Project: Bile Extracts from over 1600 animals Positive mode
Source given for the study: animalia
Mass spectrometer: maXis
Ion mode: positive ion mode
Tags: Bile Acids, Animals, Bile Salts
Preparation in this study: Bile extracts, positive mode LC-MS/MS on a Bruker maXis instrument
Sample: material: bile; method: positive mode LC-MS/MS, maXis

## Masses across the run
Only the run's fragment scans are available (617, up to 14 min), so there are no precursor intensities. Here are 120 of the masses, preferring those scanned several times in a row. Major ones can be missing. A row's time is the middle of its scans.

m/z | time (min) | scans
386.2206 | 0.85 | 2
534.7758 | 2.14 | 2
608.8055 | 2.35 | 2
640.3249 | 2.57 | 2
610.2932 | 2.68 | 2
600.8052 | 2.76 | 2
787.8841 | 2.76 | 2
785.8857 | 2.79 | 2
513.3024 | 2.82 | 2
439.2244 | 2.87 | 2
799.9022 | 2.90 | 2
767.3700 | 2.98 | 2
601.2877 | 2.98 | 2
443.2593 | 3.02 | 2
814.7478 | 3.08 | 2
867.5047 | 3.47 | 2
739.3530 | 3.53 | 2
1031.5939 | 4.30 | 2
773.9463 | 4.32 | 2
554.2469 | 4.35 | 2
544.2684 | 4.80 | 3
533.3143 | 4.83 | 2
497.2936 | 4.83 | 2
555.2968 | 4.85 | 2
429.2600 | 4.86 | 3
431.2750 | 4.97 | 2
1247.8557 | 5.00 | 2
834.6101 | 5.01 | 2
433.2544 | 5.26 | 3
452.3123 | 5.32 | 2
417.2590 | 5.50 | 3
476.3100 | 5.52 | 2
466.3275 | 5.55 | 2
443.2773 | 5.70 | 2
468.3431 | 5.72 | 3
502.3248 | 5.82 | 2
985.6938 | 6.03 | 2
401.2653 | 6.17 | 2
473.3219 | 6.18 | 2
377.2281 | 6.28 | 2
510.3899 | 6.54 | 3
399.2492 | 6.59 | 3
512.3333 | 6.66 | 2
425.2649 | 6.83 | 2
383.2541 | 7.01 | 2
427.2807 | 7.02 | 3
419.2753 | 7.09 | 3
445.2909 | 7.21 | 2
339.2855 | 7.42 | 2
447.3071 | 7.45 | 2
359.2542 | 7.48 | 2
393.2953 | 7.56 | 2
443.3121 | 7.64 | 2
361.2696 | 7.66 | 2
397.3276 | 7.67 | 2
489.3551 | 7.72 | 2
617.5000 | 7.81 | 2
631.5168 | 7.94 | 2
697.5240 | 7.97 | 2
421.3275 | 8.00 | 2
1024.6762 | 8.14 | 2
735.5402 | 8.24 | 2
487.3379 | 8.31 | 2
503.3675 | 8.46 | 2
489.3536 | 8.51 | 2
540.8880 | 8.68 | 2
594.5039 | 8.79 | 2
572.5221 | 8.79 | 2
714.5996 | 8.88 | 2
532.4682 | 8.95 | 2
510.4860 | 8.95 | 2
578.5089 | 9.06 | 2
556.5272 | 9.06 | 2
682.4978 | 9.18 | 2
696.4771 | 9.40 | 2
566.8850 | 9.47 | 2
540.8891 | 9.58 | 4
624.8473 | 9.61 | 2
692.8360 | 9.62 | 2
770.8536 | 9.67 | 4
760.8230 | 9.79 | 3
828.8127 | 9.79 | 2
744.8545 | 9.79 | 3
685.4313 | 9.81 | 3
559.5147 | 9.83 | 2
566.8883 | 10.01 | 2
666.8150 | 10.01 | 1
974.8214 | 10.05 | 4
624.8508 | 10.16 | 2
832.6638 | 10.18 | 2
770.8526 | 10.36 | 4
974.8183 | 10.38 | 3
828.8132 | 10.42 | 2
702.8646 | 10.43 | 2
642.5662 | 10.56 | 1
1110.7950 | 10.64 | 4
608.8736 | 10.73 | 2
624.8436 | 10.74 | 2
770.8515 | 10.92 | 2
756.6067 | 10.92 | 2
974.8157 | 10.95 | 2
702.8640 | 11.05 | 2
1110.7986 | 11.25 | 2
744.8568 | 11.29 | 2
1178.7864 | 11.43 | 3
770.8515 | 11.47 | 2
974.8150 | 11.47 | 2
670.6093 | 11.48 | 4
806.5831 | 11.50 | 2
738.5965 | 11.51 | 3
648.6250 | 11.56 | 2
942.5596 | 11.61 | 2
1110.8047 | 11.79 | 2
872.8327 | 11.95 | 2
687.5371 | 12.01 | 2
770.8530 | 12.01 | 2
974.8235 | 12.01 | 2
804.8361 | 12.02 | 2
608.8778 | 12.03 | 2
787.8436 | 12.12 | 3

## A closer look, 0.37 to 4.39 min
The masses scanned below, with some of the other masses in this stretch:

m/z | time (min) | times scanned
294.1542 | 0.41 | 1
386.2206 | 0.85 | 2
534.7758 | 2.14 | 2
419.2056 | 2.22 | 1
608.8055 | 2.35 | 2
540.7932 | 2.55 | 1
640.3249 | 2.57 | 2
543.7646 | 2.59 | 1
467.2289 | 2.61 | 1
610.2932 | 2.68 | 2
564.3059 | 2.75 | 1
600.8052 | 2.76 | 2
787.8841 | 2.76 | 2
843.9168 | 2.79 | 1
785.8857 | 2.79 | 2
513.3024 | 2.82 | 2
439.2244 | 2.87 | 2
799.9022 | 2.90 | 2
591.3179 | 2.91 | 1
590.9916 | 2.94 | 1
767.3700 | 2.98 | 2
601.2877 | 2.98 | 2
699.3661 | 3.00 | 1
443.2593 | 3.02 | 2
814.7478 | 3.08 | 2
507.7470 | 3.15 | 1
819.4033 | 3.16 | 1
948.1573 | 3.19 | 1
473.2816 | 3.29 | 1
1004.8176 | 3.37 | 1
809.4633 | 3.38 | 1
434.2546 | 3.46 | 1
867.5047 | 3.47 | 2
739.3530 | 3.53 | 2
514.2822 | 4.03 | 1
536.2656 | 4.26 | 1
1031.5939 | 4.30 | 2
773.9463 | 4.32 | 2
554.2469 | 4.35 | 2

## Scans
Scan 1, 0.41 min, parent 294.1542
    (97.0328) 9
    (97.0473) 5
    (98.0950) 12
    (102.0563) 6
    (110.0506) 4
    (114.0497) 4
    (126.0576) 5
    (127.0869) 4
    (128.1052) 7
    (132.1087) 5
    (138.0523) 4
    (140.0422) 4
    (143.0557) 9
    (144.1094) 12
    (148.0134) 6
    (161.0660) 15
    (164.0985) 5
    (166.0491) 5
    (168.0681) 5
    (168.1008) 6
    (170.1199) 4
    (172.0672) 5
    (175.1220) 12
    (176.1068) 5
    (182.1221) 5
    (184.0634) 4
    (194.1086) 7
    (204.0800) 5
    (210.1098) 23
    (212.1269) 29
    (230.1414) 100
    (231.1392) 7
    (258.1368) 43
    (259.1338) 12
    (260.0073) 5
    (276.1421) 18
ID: Ion C12H24NO7+, likely [M+H]+ of C12H23NO7; structure open. Confidence 0.92.
Fragment ions:
  98.0950 = C6H12N+ loss of C6H12O7
  102.0563 = C4H8NO2+ loss of C8H16O5
  168.1008 = C9H14NO2+
  176.1068 = C11H14NO+
  212.1269 = C11H18NO3+
  230.1414 = C11H20NO4+ loss of CH2O2 + H2O
  276.1421 = C12H22NO6+ loss of H2O

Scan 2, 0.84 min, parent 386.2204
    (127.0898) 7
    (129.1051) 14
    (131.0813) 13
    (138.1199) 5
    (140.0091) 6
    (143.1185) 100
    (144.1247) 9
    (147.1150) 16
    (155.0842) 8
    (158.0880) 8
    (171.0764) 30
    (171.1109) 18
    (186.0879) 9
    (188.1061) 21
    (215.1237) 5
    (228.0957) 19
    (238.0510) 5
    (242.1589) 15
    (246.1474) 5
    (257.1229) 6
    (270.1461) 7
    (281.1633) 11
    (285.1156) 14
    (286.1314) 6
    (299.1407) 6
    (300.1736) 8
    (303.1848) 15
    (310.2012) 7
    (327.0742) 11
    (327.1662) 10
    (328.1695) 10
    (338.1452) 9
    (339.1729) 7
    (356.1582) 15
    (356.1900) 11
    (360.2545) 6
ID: C23H29N3O, seen as [M+Na]+; assigned to Opipramol, OCCN1CCN(CCCN2c3ccccc3C=Cc3ccccc32)CC1. Confidence 1.00.
Structure candidates for C23H29N3O [M+Na]+, most likely first:
  1.00 Opipramol, OCCN1CCN(CCCN2c3ccccc3C=Cc3ccccc32)CC1
  0.00 something else
Fragment ions:
  143.1185 = C7H15N2O+
  186.0879 = C10H13NNaO+
  286.1314 = C17H17N3Na+ loss of C6H12O
  299.1407 = C20H20NaO+ loss of C3H9N3
  328.1695 = C21H23NNaO+ loss of C2H6N2

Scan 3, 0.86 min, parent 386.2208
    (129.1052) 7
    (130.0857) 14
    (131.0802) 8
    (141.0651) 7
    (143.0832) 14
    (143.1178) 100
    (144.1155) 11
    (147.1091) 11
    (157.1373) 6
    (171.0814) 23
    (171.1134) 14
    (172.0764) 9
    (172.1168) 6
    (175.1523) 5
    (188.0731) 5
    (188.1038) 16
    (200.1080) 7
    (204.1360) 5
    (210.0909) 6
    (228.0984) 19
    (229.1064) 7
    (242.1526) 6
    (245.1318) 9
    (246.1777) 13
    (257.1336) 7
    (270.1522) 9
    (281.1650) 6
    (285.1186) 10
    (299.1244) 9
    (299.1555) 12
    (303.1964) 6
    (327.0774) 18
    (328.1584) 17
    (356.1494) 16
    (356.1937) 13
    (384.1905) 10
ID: Likely Opipramol, OCCN1CCN(CCCN2c3ccccc3C=Cc3ccccc32)CC1 (C23H29N3O, [M+Na]+). Confidence 0.80.
Structure candidates for C23H29N3O [M+Na]+, most likely first:
  0.80 Opipramol, OCCN1CCN(CCCN2c3ccccc3C=Cc3ccccc32)CC1
  0.20 something else
Fragment ions:
  143.1178 = C7H15N2O+
  171.0814 = C12H11O+
  172.0764 = C11H10NO+
  188.1038 = C10H15NNaO+ loss of C13H14N2
  200.1080 = C13H14NO+ loss of C10H15N2Na
  204.1360 = C11H19NNaO+ loss of C12H10N2
  257.1336 = C20H17+
  299.1555 = C21H19N2+

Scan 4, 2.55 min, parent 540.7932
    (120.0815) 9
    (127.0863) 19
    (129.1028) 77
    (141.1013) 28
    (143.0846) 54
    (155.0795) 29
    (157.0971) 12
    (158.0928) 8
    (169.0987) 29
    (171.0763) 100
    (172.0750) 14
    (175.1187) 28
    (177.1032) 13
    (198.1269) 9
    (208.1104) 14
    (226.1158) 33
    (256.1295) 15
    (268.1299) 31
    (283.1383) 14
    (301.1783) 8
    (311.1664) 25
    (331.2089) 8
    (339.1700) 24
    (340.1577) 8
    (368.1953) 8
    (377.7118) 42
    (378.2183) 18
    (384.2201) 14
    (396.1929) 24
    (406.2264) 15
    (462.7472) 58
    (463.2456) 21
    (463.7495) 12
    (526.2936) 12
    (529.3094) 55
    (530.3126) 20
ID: Neutral losses: C6H6 to 462.7472. Fragments with one fitting formula: 120.0815 C8H10N+. Formula: undetermined. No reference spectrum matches.

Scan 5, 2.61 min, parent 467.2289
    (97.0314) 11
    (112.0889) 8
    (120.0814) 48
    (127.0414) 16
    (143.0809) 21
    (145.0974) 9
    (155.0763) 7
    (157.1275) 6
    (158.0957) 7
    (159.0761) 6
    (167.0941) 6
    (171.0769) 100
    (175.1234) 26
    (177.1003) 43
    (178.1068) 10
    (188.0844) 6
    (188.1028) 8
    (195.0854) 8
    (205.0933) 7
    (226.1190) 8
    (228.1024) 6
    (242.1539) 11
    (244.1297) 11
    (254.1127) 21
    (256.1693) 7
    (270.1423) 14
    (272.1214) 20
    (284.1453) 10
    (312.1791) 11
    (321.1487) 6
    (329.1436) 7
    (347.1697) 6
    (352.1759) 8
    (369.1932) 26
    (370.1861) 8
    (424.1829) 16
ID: Fragments with one fitting formula: 120.0814 C8H10N+. Tentative formulas, best first: C25H31N4O5+ 0.13. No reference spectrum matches.

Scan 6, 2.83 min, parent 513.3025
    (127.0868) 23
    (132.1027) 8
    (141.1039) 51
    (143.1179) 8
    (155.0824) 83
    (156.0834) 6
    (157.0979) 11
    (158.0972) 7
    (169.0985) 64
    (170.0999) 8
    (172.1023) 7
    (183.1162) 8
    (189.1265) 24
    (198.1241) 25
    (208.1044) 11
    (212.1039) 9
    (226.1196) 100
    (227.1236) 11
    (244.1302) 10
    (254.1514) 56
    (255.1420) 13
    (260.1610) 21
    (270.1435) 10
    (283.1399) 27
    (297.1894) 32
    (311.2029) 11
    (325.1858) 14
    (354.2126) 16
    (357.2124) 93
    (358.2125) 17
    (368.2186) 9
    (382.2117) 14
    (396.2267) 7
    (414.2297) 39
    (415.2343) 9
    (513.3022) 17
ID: Ion C23H41N6O7+, likely [M+H]+ of C23H40N6O7; structure open. This scan alone may not settle the call. Confidence 0.82.
Fragment ions:
  127.0868 = C6H11N2O+
  132.1027 = C6H14NO2+
  141.1039 = C7H13N2O+
  143.1179 = C7H15N2O+
  155.0824 = C7H11N2O2+
  157.0979 = C7H13N2O2+
  158.0972 = C11H12N+
  169.0985 = C8H13N2O2+
  183.1162 = C14H15+
  189.1265 = C13H17O+
  198.1241 = C9H16N3O2+
  208.1044 = C5H14N5O4+
  212.1039 = C9H14N3O3+
  226.1196 = C10H16N3O3+
  244.1302 = C10H18N3O4+
  254.1514 = C12H20N3O3+
  260.1610 = C11H22N3O4+
  283.1399 = C12H19N4O4+
  354.2126 = C16H28N5O4+ loss of C7H13NO3
  368.2186 = C18H30N3O5+ loss of C5H11N3O2
  396.2267 = C18H30N5O5+ loss of C5H11NO2
  513.3022 = C23H41N6O7+ precursor

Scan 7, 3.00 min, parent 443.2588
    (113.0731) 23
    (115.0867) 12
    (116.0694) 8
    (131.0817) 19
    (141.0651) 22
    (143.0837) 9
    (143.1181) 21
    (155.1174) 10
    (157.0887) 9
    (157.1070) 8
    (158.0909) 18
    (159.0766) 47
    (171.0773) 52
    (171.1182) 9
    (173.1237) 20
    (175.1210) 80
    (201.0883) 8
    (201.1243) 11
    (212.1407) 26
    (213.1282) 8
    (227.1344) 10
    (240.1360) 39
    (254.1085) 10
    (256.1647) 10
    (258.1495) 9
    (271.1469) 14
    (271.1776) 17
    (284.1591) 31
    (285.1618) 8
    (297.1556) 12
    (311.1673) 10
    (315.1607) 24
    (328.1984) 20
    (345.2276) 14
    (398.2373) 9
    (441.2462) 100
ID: Fragments with one fitting formula: 116.0694 C5H10NO2+, 115.0867 C5H11N2O+. Formula: undetermined. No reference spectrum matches.

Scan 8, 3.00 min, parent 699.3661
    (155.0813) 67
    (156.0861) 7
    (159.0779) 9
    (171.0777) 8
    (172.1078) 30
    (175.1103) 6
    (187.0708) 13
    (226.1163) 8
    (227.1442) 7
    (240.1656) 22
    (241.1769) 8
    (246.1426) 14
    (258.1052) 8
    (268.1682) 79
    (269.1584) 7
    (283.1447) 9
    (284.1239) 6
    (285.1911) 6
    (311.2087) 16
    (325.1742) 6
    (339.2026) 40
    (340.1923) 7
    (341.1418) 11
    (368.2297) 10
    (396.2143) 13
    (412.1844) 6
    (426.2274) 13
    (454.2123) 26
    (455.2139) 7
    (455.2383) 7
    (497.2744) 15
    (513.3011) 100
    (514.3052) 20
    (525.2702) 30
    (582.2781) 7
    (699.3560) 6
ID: Formula: undetermined. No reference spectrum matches.

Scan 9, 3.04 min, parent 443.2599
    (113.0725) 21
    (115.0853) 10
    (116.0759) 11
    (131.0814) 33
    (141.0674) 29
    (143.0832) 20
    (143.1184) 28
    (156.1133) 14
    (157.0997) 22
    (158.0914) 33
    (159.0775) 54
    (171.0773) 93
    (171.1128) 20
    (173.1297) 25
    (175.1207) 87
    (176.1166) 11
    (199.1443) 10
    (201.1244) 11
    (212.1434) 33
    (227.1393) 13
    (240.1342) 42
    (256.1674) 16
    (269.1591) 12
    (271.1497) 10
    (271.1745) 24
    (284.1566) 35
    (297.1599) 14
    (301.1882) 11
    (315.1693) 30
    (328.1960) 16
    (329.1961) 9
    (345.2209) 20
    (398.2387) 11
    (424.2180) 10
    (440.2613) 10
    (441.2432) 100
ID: Neutral losses: CH3NO to 398.2387. Fragments with one fitting formula: 115.0853 C5H11N2O+, 113.0725 C5H9N2O+. Formula: undetermined. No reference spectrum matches.

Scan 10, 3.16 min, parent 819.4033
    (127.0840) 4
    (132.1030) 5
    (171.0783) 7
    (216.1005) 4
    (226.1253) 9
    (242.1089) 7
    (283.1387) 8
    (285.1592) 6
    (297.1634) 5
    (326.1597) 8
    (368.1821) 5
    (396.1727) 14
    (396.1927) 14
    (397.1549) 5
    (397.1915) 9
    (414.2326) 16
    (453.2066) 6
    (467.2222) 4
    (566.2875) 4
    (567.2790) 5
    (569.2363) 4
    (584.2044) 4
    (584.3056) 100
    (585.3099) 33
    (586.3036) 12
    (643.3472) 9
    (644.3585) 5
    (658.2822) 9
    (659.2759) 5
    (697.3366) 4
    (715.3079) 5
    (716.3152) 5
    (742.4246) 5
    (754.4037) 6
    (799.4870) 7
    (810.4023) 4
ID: Tentative composition C46H55N6O8+. This ion alone may not settle the call. Confidence 0.53.
Fragment ions:
  132.1030 = C6H14NO2+
  171.0783 = C7H11N2O3+
  226.1253 = C15H16NO+
  242.1089 = C5H16N5O6+
  285.1592 = C17H21N2O2+

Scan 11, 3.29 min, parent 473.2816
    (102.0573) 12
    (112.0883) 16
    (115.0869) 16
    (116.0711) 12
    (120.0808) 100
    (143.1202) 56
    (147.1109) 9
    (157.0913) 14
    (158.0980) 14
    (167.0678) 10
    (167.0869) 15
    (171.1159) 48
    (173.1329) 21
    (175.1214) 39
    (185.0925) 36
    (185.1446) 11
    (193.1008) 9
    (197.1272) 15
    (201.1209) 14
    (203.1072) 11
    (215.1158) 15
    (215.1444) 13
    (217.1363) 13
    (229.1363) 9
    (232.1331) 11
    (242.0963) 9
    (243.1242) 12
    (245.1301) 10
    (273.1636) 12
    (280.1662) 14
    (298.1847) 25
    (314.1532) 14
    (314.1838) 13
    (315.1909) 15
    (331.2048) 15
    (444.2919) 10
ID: Fragments with one fitting formula: 116.0711 C5H10NO2+, 115.0869 C5H11N2O+. Formula: undetermined. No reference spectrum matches.

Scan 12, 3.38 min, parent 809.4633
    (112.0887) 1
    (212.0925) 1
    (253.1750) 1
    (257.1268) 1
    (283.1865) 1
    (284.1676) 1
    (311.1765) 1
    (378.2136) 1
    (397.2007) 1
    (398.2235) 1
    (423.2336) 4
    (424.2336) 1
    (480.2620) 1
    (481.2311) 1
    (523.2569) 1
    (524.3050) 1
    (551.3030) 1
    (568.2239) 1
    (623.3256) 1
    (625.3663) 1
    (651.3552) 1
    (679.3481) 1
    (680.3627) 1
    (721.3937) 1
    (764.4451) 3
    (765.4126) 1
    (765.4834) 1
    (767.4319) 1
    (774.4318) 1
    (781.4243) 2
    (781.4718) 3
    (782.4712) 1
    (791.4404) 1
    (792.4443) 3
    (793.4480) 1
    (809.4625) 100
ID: Neutral losses: NH3 to 792.4443, CO to 781.4718, H2O + NH3 to 774.4318, CH3NO to 764.4451. Formula: undetermined. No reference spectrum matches.

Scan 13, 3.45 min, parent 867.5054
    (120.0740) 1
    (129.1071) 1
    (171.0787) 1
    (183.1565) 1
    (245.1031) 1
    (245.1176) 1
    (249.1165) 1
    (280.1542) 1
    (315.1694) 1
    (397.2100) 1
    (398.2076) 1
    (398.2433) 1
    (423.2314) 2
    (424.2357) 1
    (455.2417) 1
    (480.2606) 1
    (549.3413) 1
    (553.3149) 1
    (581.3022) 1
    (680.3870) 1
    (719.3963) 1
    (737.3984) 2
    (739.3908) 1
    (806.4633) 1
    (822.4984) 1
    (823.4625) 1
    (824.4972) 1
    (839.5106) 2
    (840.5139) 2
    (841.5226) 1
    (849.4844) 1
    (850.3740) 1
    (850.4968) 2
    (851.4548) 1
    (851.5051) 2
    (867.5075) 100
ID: Neutral losses: CO to 839.5106, HNCO to 824.4972. Formula: undetermined. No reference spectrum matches.

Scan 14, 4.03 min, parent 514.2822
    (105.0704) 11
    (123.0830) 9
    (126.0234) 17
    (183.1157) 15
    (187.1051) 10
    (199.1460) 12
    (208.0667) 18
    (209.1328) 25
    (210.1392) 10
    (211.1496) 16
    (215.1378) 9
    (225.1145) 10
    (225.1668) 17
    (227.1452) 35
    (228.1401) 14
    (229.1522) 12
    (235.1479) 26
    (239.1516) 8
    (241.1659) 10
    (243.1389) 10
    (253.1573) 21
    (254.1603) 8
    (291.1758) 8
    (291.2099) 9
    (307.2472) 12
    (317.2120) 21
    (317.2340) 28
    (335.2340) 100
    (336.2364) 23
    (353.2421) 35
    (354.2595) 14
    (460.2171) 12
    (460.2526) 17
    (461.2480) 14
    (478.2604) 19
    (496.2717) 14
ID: The ion is C26H44NO7S+. Confidence 1.00.
Fragment ions:
  105.0704 = C8H9+
  126.0234 = C2H8NO3S+
  183.1157 = C14H15+
  209.1328 = C16H17+
  225.1668 = C14H25S+
  235.1479 = C18H19+
  243.1389 = C16H19O2+
  253.1573 = C18H21O+
  291.1758 = C18H27OS+
  317.2340 = C17H33O5+ loss of C9H11NO2S
  335.2340 = C24H31O+
  460.2526 = C26H38NO4S+ loss of 3 H2O
  478.2604 = C26H40NO5S+ loss of 2 H2O
  496.2717 = C26H42NO6S+ loss of H2O

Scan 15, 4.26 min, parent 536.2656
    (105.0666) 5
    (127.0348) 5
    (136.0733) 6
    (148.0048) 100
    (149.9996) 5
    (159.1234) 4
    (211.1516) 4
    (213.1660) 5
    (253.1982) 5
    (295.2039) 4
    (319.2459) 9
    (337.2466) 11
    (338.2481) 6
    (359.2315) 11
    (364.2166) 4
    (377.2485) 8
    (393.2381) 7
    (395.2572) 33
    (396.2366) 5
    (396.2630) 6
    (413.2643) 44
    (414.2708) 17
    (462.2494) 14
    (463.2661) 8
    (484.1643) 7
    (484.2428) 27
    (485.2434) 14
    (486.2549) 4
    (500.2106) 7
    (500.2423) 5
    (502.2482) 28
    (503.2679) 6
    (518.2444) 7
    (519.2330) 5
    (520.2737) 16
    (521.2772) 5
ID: Tentative composition C26H43NNaO7S+. Confidence 0.81. Likely class: Steroids and steroid derivatives.
Fragment ions:
  136.0733 = C6H11NNaO+
  364.2166 = C17H34NO5S+ loss of C9H9NaO2
  413.2643 = C24H38NaO4+ loss of C2H5NO3S
  414.2708 = C22H40NO4S+ loss of C4H3NaO3

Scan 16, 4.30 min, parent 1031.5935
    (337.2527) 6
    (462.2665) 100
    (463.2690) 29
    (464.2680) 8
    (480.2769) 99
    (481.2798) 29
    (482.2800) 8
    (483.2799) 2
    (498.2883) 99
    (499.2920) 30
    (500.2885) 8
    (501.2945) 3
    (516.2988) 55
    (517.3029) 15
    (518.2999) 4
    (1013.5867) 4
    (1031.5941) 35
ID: The ion is C52H91N2O14S2+. Confidence 1.00. Likely class: Steroids and steroid derivatives.

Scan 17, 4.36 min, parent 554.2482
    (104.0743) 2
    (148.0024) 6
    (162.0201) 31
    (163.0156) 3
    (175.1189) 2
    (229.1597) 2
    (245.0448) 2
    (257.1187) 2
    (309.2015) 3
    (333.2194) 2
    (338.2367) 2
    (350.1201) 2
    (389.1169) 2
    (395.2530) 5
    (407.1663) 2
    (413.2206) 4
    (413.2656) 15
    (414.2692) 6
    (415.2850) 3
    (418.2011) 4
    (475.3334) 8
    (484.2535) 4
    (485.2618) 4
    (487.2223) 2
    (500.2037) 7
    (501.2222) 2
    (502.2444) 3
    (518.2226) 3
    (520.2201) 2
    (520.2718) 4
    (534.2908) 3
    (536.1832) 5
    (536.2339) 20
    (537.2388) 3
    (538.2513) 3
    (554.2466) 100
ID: Tentative composition C29H36N3O8+. This scan alone may not settle the call. Confidence 0.74.
Fragment ions:
  229.1597 = C16H21O+
  245.0448 = C13H9O5+
  257.1187 = C16H17O3+
  350.1201 = C17H20NO7+
  500.2037 = C25H30N3O8+ loss of C4H6
  501.2222 = C26H33N2O8+ loss of C3H3N
  536.2339 = C29H34N3O7+ loss of H2O
  554.2466 = C29H36N3O8+ precursor

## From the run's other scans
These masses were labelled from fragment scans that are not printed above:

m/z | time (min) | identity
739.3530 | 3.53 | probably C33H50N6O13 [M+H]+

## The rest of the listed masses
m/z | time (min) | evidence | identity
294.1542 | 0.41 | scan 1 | probably C12H23NO7 [M+H]+
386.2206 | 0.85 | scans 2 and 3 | Opipramol, C23H29N3O [M+Na]+
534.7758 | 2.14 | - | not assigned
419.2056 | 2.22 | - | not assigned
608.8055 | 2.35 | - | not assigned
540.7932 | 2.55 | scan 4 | not assigned
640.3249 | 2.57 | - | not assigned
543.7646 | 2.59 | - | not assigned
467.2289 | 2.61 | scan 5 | not assigned
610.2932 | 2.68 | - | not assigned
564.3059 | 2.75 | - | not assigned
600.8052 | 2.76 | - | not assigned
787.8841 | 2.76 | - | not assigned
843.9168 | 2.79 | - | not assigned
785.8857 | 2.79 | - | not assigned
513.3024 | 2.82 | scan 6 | probably C23H40N6O7 [M+H]+
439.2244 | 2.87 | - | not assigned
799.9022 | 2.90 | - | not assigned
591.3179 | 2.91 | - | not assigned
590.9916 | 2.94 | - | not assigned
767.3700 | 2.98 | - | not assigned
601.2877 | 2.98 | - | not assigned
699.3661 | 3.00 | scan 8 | not assigned
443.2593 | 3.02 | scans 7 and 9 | not assigned
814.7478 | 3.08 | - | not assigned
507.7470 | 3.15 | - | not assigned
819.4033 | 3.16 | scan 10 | tentatively C46H55N6O8+
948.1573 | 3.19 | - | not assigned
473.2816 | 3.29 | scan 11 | not assigned
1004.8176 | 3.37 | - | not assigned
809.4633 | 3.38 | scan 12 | not assigned
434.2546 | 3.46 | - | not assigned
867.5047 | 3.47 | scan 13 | not assigned
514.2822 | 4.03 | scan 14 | C26H44NO7S+
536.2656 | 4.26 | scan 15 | tentatively C26H43NNaO7S+
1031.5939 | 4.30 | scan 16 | C52H91N2O14S2+
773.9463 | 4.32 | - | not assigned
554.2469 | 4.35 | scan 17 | tentatively C29H36N3O8+